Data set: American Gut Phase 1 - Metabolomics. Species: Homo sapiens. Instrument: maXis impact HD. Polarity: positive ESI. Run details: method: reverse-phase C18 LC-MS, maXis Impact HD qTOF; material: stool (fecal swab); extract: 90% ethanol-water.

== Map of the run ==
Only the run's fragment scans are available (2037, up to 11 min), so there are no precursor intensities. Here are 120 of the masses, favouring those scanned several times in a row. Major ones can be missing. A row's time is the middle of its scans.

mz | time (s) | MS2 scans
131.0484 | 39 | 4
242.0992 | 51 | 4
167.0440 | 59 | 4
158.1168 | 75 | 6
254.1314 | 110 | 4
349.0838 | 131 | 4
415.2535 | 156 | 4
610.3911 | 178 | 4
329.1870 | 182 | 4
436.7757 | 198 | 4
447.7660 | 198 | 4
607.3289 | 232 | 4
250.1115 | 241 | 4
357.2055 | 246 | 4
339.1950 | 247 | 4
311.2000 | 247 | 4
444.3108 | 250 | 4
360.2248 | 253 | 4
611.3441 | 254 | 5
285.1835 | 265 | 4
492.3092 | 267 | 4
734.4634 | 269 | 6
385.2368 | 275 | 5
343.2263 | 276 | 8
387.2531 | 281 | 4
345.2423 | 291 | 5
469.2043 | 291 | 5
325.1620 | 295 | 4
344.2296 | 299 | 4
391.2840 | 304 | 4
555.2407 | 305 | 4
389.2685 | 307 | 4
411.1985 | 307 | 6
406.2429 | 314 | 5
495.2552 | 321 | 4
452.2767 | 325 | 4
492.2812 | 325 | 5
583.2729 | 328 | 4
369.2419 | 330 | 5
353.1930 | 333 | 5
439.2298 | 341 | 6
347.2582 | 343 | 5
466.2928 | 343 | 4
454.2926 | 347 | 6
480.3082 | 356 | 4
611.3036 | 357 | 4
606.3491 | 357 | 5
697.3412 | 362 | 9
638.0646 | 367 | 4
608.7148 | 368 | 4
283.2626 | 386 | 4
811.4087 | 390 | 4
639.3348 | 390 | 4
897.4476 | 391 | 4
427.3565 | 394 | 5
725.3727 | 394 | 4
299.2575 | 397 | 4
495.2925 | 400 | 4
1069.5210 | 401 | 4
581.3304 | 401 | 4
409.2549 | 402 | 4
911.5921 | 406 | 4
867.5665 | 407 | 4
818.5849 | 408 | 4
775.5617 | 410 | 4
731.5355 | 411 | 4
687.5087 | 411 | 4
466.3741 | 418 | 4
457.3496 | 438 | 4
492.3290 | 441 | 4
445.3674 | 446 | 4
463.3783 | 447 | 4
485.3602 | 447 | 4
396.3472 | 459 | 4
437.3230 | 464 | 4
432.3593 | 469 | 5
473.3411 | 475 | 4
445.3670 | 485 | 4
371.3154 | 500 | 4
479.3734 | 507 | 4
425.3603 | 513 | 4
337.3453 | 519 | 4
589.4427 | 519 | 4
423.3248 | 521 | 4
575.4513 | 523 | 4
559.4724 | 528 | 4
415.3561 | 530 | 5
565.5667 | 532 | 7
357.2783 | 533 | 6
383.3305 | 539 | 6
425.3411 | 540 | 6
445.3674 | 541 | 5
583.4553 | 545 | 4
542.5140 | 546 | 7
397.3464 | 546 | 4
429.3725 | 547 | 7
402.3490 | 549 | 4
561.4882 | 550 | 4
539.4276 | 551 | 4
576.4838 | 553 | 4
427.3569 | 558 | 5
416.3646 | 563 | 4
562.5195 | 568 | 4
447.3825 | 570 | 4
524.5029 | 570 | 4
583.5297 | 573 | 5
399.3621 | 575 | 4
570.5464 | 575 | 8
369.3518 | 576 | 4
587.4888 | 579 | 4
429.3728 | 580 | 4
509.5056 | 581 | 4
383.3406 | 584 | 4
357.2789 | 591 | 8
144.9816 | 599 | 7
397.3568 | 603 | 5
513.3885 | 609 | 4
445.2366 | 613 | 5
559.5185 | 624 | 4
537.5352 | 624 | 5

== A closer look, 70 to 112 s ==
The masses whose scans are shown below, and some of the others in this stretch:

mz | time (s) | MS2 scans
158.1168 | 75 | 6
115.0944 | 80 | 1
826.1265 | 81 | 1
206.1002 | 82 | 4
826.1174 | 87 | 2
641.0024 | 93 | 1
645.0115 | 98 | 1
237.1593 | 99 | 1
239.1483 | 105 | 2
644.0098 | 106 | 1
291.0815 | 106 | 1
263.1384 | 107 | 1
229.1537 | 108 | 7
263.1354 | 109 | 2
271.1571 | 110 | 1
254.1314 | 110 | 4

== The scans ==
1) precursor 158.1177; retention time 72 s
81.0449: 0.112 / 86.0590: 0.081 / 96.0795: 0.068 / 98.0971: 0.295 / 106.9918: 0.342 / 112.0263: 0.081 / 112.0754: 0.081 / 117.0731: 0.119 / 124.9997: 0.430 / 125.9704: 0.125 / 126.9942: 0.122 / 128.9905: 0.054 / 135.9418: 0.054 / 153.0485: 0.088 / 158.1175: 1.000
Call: Likely formula C8H15NO2 ([M+H]+, ion C8H16NO2+).

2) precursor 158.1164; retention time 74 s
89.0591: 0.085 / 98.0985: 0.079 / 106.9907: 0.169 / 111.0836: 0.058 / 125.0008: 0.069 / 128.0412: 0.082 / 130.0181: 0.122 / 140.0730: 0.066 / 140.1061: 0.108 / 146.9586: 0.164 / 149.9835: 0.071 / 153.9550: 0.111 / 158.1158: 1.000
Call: Tentative composition C8H16NO2+. A better scan would help confirm this.

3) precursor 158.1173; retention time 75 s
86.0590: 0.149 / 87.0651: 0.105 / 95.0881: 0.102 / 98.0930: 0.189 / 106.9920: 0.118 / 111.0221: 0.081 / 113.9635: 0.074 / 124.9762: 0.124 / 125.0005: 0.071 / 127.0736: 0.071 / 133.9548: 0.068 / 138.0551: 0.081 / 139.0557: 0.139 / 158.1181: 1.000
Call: Likely formula C8H15NO2 ([M+H]+, ion C8H16NO2+).

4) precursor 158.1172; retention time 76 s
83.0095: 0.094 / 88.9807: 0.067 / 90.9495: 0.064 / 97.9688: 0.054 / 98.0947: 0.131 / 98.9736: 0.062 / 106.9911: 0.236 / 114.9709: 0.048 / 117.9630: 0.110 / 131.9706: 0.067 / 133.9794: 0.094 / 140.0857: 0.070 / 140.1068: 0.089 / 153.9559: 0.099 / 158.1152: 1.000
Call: Precursor loses H2O to 140.1068, C2H4O2 to 98.0947. Fragments with one fitting formula: 140.1068 C8H14NO+.

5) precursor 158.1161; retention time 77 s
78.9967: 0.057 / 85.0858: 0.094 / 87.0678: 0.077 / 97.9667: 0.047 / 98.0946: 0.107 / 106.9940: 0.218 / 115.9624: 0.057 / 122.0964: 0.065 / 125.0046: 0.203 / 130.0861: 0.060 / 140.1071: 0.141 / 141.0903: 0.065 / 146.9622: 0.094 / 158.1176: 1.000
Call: Precursor loses C2H4O2 to 98.0946. Fragments with one fitting formula: 140.1071 C8H14NO+, 130.0861 C6H12NO2+.

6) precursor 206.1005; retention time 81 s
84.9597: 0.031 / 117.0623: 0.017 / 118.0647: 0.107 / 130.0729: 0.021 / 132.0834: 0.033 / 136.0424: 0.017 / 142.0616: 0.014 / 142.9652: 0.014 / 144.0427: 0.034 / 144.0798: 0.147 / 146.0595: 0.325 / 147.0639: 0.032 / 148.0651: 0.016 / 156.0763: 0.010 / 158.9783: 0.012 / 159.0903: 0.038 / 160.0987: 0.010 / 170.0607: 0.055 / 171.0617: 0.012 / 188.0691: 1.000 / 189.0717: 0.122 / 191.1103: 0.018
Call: Fragments with one fitting formula: 144.0798 C10H10N+, 118.0647 C8H8N+.

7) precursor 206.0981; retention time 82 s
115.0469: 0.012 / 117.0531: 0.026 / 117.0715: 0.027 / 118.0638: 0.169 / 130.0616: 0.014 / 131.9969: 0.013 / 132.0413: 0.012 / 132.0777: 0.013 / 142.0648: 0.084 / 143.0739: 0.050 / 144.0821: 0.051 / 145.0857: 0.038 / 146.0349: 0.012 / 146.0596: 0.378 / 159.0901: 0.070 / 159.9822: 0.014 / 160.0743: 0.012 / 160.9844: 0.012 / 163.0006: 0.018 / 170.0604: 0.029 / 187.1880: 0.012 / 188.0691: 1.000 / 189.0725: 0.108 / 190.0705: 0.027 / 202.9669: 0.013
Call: Fragments with one fitting formula: 118.0638 C8H8N+.

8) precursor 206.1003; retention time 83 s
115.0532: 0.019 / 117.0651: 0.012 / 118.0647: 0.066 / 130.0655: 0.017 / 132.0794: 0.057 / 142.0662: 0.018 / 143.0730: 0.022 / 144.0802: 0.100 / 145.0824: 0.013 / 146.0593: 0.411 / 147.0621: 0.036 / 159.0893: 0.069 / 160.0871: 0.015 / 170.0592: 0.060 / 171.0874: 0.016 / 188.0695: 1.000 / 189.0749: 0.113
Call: Fragments with one fitting formula: 144.0802 C10H10N+, 132.0794 C9H10N+, 118.0647 C8H8N+.

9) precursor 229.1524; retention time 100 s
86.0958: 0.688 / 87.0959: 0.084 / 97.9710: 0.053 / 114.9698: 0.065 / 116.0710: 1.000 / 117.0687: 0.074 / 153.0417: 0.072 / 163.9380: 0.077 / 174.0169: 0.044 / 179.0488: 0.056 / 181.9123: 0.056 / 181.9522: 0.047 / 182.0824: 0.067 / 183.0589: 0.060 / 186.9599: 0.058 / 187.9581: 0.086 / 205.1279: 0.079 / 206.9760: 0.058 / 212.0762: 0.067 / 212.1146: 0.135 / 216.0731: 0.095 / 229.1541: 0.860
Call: Fragments with one fitting formula: 86.0958 C5H12N+. Often a marker: 86.0958 (leucine or isoleucine immonium); isomers are possible.

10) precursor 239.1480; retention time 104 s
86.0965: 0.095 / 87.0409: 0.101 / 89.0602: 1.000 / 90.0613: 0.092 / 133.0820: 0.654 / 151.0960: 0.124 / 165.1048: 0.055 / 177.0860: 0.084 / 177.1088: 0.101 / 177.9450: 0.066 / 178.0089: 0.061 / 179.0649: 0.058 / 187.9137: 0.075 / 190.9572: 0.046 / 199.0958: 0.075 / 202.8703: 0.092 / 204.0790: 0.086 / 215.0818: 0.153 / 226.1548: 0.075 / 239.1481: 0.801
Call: [M+H]+ of C10H22O6; best candidate, uncertain: pentaethylene glycol, OCCOCCOCCOCCOCCO.
Assigned peaks: 89.0602 C4H9O2+; 151.0960 C6H15O4+ (C4H8O2 lost); 239.1481 C10H23O6+ (precursor)
Structure candidates for C10H22O6 [M+H]+, most likely first: pentaethylene glycol, OCCOCCOCCOCCOCCO 0.56; none of these 0.44

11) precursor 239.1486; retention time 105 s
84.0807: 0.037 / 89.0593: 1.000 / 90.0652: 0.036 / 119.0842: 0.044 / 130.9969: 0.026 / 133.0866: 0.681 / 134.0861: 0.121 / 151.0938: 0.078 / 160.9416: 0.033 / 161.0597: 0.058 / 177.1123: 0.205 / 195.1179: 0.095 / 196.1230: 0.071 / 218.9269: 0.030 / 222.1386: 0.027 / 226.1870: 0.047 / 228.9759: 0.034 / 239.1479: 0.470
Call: Likely pentaethylene glycol, OCCOCCOCCOCCOCCO (C10H22O6, [M+H]+). A better scan would help confirm this.
Assigned peaks: 89.0593 C4H9O2+; 119.0842 C9H11+; 177.1123 C8H17O4+ (C2H6O2 lost); 239.1479 C10H23O6+ (precursor)
Structure candidates for C10H22O6 [M+H]+, most likely first: pentaethylene glycol, OCCOCCOCCOCCOCCO 0.86; none of these 0.14

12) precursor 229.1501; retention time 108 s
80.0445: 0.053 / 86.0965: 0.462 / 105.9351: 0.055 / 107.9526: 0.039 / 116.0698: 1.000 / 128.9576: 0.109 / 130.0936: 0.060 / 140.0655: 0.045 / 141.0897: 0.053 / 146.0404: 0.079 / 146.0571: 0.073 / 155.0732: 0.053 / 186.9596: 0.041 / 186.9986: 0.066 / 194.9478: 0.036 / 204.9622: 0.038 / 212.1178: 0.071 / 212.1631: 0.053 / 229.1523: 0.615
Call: Fragments with one fitting formula: 86.0965 C5H12N+. Often a marker: 86.0965 (leucine or isoleucine immonium); isomers are possible.

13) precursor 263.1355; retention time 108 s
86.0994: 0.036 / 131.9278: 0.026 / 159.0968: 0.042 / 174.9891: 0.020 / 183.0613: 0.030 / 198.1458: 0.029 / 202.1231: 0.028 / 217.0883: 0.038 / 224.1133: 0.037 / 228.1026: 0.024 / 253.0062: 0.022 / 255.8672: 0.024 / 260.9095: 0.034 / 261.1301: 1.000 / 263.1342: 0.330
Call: Tentative composition C12H20N2NaO3+. Another ion of the same compound would help confirm this.

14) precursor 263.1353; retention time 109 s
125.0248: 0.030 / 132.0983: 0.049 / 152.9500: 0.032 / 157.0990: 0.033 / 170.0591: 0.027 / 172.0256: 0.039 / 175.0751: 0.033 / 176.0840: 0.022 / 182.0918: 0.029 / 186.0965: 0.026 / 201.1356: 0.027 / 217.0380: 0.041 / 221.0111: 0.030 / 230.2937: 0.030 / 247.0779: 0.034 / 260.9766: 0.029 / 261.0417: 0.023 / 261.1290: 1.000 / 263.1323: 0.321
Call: Tentative composition C12H20N2NaO3+. Another ion of the same compound would help confirm this.

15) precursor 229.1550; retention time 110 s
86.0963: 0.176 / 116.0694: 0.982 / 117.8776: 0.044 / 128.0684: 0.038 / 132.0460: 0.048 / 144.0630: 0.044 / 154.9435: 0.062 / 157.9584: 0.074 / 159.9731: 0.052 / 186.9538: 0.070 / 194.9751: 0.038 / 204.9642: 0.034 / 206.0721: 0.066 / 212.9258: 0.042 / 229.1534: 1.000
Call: Likely formula C11H20N2O3 ([M+H]+, ion C11H21N2O3+).
Assigned peaks: 86.0963 C5H12N+; 116.0694 C5H10NO2+; 229.1534 C11H21N2O3+ (precursor)
Structure candidates for C11H20N2O3 [M+H]+, most likely first: H-Ile-Pro-OH, CCC(C)C(N)C(=O)N1CCCC1C(=O)O 0.18; Leucylproline, CC(C)CC(N)C(=O)N1CCCC1C(=O)O 0.04; none of these 0.78

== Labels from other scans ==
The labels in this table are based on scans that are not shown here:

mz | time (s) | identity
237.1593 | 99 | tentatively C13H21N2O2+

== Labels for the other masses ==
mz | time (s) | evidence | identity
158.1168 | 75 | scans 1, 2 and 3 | probably C8H15NO2 [M+H]+
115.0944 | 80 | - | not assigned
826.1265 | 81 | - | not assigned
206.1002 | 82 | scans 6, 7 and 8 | not assigned
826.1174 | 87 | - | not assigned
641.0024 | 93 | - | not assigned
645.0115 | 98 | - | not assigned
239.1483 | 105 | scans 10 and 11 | likely pentaethylene glycol, C10H22O6 [M+H]+, usually a lab contaminant
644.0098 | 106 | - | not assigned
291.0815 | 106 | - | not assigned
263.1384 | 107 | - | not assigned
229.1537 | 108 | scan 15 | probably C11H20N2O3 [M+H]+
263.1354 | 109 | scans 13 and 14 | tentatively C12H20N2NaO3+
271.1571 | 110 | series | likely an ethoxylated polymer, in a series with steps of C2H4O
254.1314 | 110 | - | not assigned